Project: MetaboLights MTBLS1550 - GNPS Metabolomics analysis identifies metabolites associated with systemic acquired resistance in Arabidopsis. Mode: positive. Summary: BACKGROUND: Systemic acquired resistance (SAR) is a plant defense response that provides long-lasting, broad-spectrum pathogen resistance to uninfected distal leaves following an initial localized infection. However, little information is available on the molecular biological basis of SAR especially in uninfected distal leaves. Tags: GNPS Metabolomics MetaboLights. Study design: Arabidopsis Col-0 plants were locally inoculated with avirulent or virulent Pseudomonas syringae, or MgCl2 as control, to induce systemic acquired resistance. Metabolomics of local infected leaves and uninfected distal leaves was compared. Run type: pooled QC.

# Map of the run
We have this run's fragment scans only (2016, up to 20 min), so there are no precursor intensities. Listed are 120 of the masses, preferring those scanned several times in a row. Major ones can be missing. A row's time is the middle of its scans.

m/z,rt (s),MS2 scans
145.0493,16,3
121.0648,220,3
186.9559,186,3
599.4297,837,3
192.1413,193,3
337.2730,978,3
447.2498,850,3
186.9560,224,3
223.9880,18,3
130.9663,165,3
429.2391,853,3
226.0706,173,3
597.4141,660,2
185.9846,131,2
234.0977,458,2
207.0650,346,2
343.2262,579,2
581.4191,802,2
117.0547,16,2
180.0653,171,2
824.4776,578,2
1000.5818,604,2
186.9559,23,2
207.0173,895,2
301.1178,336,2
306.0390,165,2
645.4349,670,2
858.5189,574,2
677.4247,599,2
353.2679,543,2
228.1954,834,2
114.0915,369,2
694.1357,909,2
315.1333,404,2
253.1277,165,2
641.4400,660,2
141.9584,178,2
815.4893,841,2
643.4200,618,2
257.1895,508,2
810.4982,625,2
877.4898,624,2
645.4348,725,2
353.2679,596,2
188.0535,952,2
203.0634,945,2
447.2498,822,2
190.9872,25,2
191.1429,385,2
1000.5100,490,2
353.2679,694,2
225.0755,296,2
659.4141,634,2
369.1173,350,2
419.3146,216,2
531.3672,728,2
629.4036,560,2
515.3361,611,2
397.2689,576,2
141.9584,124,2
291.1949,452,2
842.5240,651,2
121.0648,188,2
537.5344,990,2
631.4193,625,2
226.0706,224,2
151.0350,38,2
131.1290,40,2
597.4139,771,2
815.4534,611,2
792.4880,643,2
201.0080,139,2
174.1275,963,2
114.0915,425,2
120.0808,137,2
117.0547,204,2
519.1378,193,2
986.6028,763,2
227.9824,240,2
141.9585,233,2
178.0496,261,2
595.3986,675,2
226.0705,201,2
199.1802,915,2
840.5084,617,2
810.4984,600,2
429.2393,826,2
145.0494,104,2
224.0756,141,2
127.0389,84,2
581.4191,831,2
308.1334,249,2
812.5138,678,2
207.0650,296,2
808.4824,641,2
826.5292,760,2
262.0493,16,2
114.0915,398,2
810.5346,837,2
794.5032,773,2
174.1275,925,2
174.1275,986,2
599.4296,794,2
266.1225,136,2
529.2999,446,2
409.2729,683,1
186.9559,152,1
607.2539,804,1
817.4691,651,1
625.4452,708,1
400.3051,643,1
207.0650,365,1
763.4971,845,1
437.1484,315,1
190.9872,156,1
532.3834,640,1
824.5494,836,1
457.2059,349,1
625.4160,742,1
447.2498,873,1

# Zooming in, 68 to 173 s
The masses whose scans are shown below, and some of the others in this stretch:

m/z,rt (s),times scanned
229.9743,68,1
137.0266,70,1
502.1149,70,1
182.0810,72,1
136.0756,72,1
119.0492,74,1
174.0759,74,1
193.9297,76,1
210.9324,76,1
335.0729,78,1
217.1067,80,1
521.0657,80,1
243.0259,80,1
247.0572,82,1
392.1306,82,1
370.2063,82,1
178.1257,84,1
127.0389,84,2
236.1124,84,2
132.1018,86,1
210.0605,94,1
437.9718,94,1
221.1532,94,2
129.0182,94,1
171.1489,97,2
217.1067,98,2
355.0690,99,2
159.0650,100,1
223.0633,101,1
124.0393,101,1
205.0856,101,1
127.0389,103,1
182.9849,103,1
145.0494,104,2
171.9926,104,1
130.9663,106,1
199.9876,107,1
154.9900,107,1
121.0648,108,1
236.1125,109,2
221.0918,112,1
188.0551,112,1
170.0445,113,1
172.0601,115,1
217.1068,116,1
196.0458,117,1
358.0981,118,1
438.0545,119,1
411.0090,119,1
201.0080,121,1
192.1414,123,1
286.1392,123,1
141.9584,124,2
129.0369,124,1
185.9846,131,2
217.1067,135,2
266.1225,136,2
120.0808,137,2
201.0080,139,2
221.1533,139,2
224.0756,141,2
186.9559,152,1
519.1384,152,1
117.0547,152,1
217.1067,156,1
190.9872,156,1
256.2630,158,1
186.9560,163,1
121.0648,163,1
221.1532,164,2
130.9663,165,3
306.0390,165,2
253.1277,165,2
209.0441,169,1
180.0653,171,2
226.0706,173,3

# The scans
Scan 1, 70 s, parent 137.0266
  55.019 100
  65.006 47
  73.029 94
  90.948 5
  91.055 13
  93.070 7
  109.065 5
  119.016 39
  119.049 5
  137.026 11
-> [M+H]+ of C4H8O3S, probably 3-methylsulfinylpropanoic acid, C[S+]([O-])CCC(=O)O. Confidence 0.71. Class: Sulfoxides.
Assigned peaks:
- 137.026: precursor
- 119.016: C4H7O2S+ (loss of H2O)
- 73.029: C3H5O2+ (loss of CH4OS)
- 65.006: CH5OS+ (loss of C3H4O2)
- 55.019: C3H3O+
Candidates for C4H8O3S [M+H]+, with the chance of each:
- 3-methylsulfinylpropanoic acid, C[S+]([O-])CCC(=O)O (71%)
- other (29%)

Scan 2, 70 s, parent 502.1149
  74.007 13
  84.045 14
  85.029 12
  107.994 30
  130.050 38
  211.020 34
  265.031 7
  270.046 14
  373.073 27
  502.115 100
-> Ion C16H28N3O11S2+, likely [M+H]+ of C16H27N3O11S2; structure open. Confidence 0.97.
Assigned peaks:
- 502.115: precursor
- 130.050: C5H8NO3+
- 85.029: C4H5O2+
- 84.045: C4H6NO+
- 74.007: C2H4NS+
Candidates for C16H27N3O11S2 [M+H]+, with the chance of each:
- NC(CCC(=O)NC(CSSC1OC(CO)C(O)C(O)C1O)C(=O)NCC(=O)O)C(=O)O (in silico) (22%)
- other (78%)

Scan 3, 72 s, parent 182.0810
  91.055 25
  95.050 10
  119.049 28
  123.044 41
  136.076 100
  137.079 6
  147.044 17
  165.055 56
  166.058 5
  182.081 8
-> The ion is C9H12NO3+. Confidence 1.00.
Assigned peaks:
- 182.081: precursor
- 165.055: C9H9O3+ (loss of NH3)
- 147.044: C9H7O2+ (loss of H2O + NH3)
- 136.076: C8H10NO+ (loss of CH2O2)
- 123.044: C7H7O2+ (loss of C2H5NO)
- 119.049: C8H7O+ (loss of CH5NO2)
- 95.050: C6H7O+ (loss of C3H5NO2)
- 91.055: C7H7+ (loss of C2H5NO3)

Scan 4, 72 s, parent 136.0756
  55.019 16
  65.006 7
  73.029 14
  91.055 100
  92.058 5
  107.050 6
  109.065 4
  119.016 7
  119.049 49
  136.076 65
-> The ion is C8H10NO+. May be an in-source fragment. Confidence 1.00.
Assigned peaks:
- 136.076: precursor
- 119.049: C8H7O+ (loss of NH3)
- 107.050: C7H7O+ (loss of CH3N)
- 91.055: C7H7+ (loss of CH3NO)
- 55.019: C3H3O+ (loss of C5H7N)

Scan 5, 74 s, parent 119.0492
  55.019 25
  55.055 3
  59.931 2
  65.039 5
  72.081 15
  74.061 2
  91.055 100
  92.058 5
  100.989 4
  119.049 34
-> The ion is C8H7O+. May be an in-source fragment. Confidence 0.99.
Assigned peaks:
- 119.049: precursor
- 91.055: C7H7+ (loss of CO)
- 65.039: C5H5+ (loss of C3H2O)
- 55.019: C3H3O+ (loss of C5H4)

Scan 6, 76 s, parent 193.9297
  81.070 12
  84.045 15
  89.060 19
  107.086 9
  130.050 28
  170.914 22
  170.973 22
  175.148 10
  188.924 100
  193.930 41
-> No annotation.

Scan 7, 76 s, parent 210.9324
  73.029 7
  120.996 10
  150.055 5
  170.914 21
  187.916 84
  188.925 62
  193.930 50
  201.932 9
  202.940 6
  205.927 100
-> Reads as inorganic or metal-containing ion. Confidence 0.80.

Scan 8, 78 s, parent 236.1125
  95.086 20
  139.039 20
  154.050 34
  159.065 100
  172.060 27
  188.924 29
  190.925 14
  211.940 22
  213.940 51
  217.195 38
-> Tentative composition C9H18NO6+. Confidence 0.86.
Assigned peaks:
- 172.060: C7H10NO4+
- 159.065: C7H11O4+ (loss of C2H7NO2)
- 154.050: C7H8NO3+
- 139.039: C7H7O3+
- 95.086: C7H11+

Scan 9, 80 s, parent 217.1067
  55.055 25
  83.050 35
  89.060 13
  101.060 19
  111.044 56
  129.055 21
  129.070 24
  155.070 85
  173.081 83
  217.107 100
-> The ion is C10H17O5+. Confidence 0.99.
Assigned peaks:
- 217.107: precursor
- 173.081: C8H13O4+ (loss of C2H4O)
- 155.070: C8H11O3+ (loss of C2H6O2)
- 129.055: C6H9O3+ (loss of C4H8O2)
- 111.044: C6H7O2+
- 101.060: C5H9O2+
- 89.060: C4H9O2+
- 83.050: C5H7O+
- 55.055: C4H7+

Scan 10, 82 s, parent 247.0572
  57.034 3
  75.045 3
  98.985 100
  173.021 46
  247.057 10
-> [M+H]+ of C6H15O8P, probably glycero-3-phospho-(1'-glycerol), O=P(O)(OCC(O)CO)OCC(O)CO. Confidence 0.72.
Assigned peaks:
- 247.057: precursor
- 173.021: C3H10O6P+ (loss of C3H6O2)
- 98.985: H4O4P+
Candidates for C6H15O8P [M+H]+, with the chance of each:
- glycero-3-phospho-(1'-glycerol), O=P(O)(OCC(O)CO)OCC(O)CO (72%)
- O=P(O)(OCC(O)CO)OC(CO)CO (4%)
- other (24%)

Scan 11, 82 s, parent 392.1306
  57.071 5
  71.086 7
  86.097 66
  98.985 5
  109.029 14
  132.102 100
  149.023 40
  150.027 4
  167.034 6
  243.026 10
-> Ranked ion formulas (unconfirmed): C17H23NNaO8+, score 0.41; C23H22NO3S+, score 0.37; C14H27KNO9+, score 0.17. Fragments with one fitting formula: 132.102 C6H14NO2+, 109.029 C6H5O2+, 86.097 C5H12N+, 71.086 C5H11+. Often a marker: 86.097 (leucine or isoleucine immonium); isomers are possible.

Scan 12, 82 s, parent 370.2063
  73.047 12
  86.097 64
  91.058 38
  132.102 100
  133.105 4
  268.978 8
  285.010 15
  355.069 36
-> Fragments with one fitting formula: 132.102 C6H14NO2+, 86.097 C5H12N+. Often a marker: 86.097 (leucine or isoleucine immonium); isomers are possible.

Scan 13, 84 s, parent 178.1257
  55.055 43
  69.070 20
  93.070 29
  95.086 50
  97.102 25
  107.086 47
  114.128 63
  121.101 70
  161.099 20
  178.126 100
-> Tentative composition C8H20NOS+. Confidence 0.52.
Assigned peaks:
- 178.126: precursor
- 161.099: C8H17OS+ (loss of NH3)
- 114.128: C7H16N+ (loss of CH4OS)
- 97.102: C7H13+
- 95.086: C7H11+
- 93.070: C7H9+
- 69.070: C5H9+
- 55.055: C4H7+

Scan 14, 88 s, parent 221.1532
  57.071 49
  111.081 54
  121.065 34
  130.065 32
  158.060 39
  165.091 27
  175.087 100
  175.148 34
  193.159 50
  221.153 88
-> Tentative composition C14H21O2+. Confidence 0.56.
Assigned peaks:
- 221.153: precursor
- 193.159: C13H21O+ (loss of CO)
- 175.148: C13H19+ (loss of CH2O2)
- 165.091: C10H13O2+ (loss of C4H8)
- 121.065: C8H9O+
- 111.081: C7H11O+
- 57.071: C4H9+

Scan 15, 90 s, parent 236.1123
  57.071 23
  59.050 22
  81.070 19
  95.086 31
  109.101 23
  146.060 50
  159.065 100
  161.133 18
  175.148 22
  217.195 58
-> The ion is C9H18NO6+. Confidence 1.00.
Assigned peaks:
- 159.065: C7H11O4+ (loss of C2H7NO2)
- 109.101: C8H13+
- 95.086: C7H11+
- 81.070: C6H9+
- 59.050: C3H7O+
- 57.071: C4H9+

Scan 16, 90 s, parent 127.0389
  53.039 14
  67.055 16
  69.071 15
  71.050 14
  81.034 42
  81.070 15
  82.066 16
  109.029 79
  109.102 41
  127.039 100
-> The ion is C6H7O3+. Confidence 1.00.
Assigned peaks:
- 127.039: precursor
- 109.029: C6H5O2+ (loss of H2O)
- 81.034: C5H5O+ (loss of CH2O2)
- 71.050: C4H7O+ (loss of C2O2)
- 53.039: C4H5+ (loss of C2H2O3)

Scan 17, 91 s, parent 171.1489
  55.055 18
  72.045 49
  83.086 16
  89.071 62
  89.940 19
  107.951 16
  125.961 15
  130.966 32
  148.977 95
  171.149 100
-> Tentative composition C9H19N2O+.

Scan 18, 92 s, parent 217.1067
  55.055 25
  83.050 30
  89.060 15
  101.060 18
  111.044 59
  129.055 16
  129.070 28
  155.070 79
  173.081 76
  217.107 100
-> The ion is C10H17O5+. Confidence 0.99.
Assigned peaks:
- 217.107: precursor
- 173.081: C8H13O4+ (loss of C2H4O)
- 155.070: C8H11O3+ (loss of C2H6O2)
- 129.055: C6H9O3+ (loss of C4H8O2)
- 111.044: C6H7O2+
- 101.060: C5H9O2+
- 89.060: C4H9O2+
- 83.050: C5H7O+
- 55.055: C4H7+

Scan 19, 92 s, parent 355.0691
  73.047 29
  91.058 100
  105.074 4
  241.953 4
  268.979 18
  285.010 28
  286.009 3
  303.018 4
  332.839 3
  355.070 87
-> Reads as siloxane background ion. Confidence 0.95.

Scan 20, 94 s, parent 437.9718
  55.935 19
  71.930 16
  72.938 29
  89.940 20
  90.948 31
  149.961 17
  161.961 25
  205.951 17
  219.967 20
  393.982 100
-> Reads as inorganic or metal-containing ion. Confidence 0.80.

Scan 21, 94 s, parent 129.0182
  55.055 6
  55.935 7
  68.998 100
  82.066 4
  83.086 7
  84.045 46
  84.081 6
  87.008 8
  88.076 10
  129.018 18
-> Tentative composition C5H5O4+. May be an in-source fragment. Confidence 0.63.
Assigned peaks:
- 129.018: precursor
- 87.008: C3H3O3+ (loss of C2H2O)
- 68.998: C3HO2+ (loss of C2H4O2)

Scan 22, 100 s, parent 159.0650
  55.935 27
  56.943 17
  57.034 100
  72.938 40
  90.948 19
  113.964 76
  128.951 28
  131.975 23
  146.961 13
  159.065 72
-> The ion is C7H11O4+. A better scan would help confirm this. Much of the strong signal is not assigned to this ion.

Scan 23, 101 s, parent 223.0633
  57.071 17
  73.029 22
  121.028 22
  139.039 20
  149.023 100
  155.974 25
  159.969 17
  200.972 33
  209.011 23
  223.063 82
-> Fragments with one fitting formula: 73.029 C3H5O2+.

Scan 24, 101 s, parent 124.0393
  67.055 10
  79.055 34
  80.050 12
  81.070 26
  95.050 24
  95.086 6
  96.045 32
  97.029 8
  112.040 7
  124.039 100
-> Tentative composition C6H6NO2+. The call may need more than this one scan.

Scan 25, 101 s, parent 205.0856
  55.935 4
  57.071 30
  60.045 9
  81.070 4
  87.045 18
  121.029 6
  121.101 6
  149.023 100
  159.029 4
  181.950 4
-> Likely Monobutyl phthalate, CCCCOC(=O)c1ccccc1C(=O)O or a close isomer (C12H14O4, [M+H-H2O]+). Confidence 0.79.
Assigned peaks:
- 149.023: C8H5O3+ (loss of C4H8)
- 121.101: C9H13+ (loss of C3O3)
- 121.029: C7H5O2+ (loss of C5H8O)
- 87.045: C4H7O2+
- 57.071: C4H9+
Candidates for C12H14O4 [M+H-H2O]+, with the chance of each:
- Monobutyl phthalate, CCCCOC(=O)c1ccccc1C(=O)O (33%)
- other (67%)

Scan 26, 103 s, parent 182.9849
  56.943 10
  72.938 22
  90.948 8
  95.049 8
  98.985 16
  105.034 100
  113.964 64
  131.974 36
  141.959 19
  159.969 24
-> Reads as inorganic or metal-containing ion. Confidence 0.80.

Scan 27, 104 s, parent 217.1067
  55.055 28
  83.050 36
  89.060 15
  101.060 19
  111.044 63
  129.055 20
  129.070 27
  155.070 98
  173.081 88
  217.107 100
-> The ion is C10H17O5+. Confidence 0.99.
Assigned peaks:
- 217.107: precursor
- 173.081: C8H13O4+ (loss of C2H4O)
- 155.070: C8H11O3+ (loss of C2H6O2)
- 129.055: C6H9O3+ (loss of C4H8O2)
- 111.044: C6H7O2+
- 101.060: C5H9O2+
- 89.060: C4H9O2+
- 83.050: C5H7O+
- 55.055: C4H7+

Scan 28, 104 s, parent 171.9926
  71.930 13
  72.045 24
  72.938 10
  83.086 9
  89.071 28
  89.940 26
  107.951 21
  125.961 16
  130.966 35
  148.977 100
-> Reads as inorganic or metal-containing ion. Confidence 0.80.

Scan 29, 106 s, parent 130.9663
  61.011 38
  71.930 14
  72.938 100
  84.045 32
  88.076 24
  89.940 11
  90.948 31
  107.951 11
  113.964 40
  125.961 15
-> Reads as inorganic or metal-containing ion. Confidence 0.80.

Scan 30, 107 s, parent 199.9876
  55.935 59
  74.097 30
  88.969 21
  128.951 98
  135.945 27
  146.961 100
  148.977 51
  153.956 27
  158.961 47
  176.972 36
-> Reads as inorganic or metal-containing ion. Confidence 0.80.

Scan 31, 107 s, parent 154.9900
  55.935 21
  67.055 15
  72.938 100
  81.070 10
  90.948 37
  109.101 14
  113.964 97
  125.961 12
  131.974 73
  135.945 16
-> Reads as inorganic or metal-containing ion. Confidence 0.80.

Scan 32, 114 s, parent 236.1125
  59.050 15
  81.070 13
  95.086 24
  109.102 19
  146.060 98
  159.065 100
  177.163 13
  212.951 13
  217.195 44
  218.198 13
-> The ion is C9H18NO6+. Confidence 1.00.
Assigned peaks:
- 159.065: C7H11O4+ (loss of C2H7NO2)
- 109.102: C8H13+
- 95.086: C7H11+
- 81.070: C6H9+
- 59.050: C3H7O+

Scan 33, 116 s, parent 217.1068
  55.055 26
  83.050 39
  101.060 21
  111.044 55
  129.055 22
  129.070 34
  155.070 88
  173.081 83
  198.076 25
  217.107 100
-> The ion is C10H17O5+. Confidence 0.99.
Assigned peaks:
- 217.107: precursor
- 173.081: C8H13O4+ (loss of C2H4O)
- 155.070: C8H11O3+ (loss of C2H6O2)
- 129.055: C6H9O3+ (loss of C4H8O2)
- 111.044: C6H7O2+
- 101.060: C5H9O2+
- 83.050: C5H7O+
- 55.055: C4H7+

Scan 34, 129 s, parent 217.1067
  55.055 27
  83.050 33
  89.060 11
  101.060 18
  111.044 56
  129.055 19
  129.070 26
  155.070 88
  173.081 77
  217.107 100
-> The ion is C10H17O5+. Confidence 0.99.
Assigned peaks:
- 217.107: precursor
- 173.081: C8H13O4+ (loss of C2H4O)
- 155.070: C8H11O3+ (loss of C2H6O2)
- 129.055: C6H9O3+ (loss of C4H8O2)
- 111.044: C6H7O2+
- 101.060: C5H9O2+
- 89.060: C4H9O2+
- 83.050: C5H7O+
- 55.055: C4H7+

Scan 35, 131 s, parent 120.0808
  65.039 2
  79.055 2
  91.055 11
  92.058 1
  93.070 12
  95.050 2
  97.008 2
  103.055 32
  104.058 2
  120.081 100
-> The ion is C8H10N+. Confidence 1.00.
Assigned peaks:
- 120.081: precursor
- 103.055: C8H7+ (loss of NH3)
- 93.070: C7H9+ (loss of HCN)
- 91.055: C7H7+ (loss of CH3N)
- 79.055: C6H7+ (loss of C2H3N)
- 65.039: C5H5+ (loss of C3H5N)

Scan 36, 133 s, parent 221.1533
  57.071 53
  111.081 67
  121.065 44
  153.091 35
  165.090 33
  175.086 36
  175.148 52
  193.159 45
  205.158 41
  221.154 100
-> The ion is C14H21O2+. Confidence 1.00.
Assigned peaks:
- 221.154: precursor
- 193.159: C13H21O+ (loss of CO)
- 175.148: C13H19+ (loss of CH2O2)
- 165.090: C10H13O2+ (loss of C4H8)
- 153.091: C9H13O2+ (loss of C5H8)
- 121.065: C8H9O+
- 111.081: C7H11O+
- 57.071: C4H9+

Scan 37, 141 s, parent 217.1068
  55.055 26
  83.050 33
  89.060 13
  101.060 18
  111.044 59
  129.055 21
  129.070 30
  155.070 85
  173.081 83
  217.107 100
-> The ion is C10H17O5+. Confidence 0.99.
Assigned peaks:
- 217.107: precursor
- 173.081: C8H13O4+ (loss of C2H4O)
- 155.070: C8H11O3+ (loss of C2H6O2)
- 129.055: C6H9O3+ (loss of C4H8O2)
- 111.044: C6H7O2+
- 101.060: C5H9O2+
- 89.060: C4H9O2+
- 83.050: C5H7O+
- 55.055: C4H7+

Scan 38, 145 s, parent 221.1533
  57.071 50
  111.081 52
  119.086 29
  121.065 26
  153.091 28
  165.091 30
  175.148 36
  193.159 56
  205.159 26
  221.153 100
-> The ion is C14H21O2+. Confidence 1.00.
Assigned peaks:
- 221.153: precursor
- 193.159: C13H21O+ (loss of CO)
- 175.148: C13H19+ (loss of CH2O2)
- 165.091: C10H13O2+ (loss of C4H8)
- 153.091: C9H13O2+ (loss of C5H8)
- 121.065: C8H9O+
- 119.086: C9H11+
- 111.081: C7H11O+
- 57.071: C4H9+

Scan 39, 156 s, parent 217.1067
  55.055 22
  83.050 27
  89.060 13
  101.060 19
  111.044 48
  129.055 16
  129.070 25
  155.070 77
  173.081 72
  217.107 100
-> The ion is C10H17O5+. Confidence 0.99.
Assigned peaks:
- 217.107: precursor
- 173.081: C8H13O4+ (loss of C2H4O)
- 155.070: C8H11O3+ (loss of C2H6O2)
- 129.055: C6H9O3+ (loss of C4H8O2)
- 111.044: C6H7O2+
- 101.060: C5H9O2+
- 89.060: C4H9O2+
- 83.050: C5H7O+
- 55.055: C4H7+

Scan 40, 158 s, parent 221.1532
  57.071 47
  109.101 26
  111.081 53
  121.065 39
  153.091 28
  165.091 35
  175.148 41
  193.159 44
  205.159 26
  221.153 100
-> The ion is C14H21O2+. Confidence 1.00.
Assigned peaks:
- 221.153: precursor
- 193.159: C13H21O+ (loss of CO)
- 175.148: C13H19+ (loss of CH2O2)
- 165.091: C10H13O2+ (loss of C4H8)
- 153.091: C9H13O2+ (loss of C5H8)
- 121.065: C8H9O+
- 111.081: C7H11O+
- 109.101: C8H13+
- 57.071: C4H9+

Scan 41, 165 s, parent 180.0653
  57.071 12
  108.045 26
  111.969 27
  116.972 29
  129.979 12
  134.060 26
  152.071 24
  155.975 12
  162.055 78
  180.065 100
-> The ion is C9H10NO3+. May be an in-source fragment. Confidence 0.99.
Assigned peaks:
- 180.065: precursor
- 162.055: C9H8NO2+ (loss of H2O)
- 152.071: C8H10NO2+ (loss of CO)
- 134.060: C8H8NO+ (loss of CH2O2)
- 108.045: C6H6NO+ (loss of C3H4O2)

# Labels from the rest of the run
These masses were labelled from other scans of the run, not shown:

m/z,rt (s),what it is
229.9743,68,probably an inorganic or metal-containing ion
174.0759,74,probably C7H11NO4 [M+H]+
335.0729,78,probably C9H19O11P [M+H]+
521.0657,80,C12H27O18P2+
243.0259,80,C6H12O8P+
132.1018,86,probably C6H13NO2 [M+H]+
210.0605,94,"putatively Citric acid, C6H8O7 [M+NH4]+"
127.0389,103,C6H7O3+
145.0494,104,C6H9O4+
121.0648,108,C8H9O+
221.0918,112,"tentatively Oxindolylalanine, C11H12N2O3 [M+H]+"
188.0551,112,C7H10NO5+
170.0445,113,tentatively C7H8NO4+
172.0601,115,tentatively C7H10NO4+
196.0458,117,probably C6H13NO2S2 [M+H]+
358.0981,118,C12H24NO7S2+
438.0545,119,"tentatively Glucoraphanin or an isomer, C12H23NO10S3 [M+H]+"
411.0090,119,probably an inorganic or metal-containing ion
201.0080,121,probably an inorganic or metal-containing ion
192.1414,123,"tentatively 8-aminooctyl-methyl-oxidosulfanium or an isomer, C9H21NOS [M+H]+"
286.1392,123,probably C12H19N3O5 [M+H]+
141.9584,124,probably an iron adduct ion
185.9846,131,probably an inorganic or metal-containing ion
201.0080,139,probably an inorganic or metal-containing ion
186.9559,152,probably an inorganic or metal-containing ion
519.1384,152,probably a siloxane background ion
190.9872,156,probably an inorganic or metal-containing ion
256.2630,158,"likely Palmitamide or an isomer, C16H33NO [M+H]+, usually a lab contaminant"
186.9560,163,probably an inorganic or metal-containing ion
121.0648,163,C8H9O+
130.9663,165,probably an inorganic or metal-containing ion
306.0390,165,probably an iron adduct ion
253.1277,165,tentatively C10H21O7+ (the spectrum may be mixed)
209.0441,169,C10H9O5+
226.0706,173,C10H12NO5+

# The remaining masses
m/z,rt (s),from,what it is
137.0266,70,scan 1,"likely 3-methylsulfinylpropanoic acid, C4H8O3S [M+H]+"
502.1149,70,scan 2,probably C16H27N3O11S2 [M+H]+
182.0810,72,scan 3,C9H12NO3+
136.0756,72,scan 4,C8H10NO+
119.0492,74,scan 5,C8H7O+
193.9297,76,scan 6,not assigned
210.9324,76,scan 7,probably an inorganic or metal-containing ion
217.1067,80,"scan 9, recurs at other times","C10H17O5+ (perhaps background, or a peak's tail)"
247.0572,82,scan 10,"likely glycero-3-phospho-(1'-glycerol), C6H15O8P [M+H]+"
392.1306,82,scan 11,not assigned
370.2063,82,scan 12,not assigned
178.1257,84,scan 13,tentatively C8H20NOS+
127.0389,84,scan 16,C6H7O3+
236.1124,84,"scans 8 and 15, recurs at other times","tentatively C9H18NO6+ (perhaps background, or a peak's tail)"
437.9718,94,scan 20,probably an inorganic or metal-containing ion
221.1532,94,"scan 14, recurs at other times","tentatively C14H21O2+ (perhaps background, or a peak's tail)"
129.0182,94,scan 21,tentatively C5H5O4+
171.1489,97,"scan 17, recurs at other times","tentatively C9H19N2O+ (perhaps background, or a peak's tail)"
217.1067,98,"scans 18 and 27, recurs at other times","C10H17O5+ (perhaps background, or a peak's tail)"
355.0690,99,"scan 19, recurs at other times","probably a siloxane background ion (perhaps background, or a peak's tail)"
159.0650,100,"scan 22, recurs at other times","probably C7H11O4+ (the spectrum may be mixed) (perhaps background, or a peak's tail)"
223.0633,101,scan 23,not assigned
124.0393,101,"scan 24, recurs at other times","tentatively C6H6NO2+ (perhaps background, or a peak's tail)"
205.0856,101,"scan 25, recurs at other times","likely Monobutyl phthalate or an isomer, C12H14O4 [M+H-H2O]+, usually a lab contaminant (perhaps background, or a peak's tail)"
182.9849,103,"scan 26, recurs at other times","probably an inorganic or metal-containing ion (perhaps background, or a peak's tail)"
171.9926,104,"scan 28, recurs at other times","probably an inorganic or metal-containing ion (perhaps background, or a peak's tail)"
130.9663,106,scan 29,probably an inorganic or metal-containing ion
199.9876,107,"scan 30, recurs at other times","probably an inorganic or metal-containing ion (perhaps background, or a peak's tail)"
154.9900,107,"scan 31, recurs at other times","probably an inorganic or metal-containing ion (perhaps background, or a peak's tail)"
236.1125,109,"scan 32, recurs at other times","C9H18NO6+ (perhaps background, or a peak's tail)"
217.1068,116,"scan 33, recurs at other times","C10H17O5+ (perhaps background, or a peak's tail)"
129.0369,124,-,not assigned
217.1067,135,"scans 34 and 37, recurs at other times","C10H17O5+ (perhaps background, or a peak's tail)"
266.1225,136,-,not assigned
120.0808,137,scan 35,C8H10N+
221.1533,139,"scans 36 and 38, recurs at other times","C14H21O2+ (perhaps background, or a peak's tail)"
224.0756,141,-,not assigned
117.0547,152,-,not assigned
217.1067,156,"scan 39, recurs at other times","C10H17O5+ (perhaps background, or a peak's tail)"
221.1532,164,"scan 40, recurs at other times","C14H21O2+ (perhaps background, or a peak's tail)"
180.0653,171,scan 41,C9H10NO3+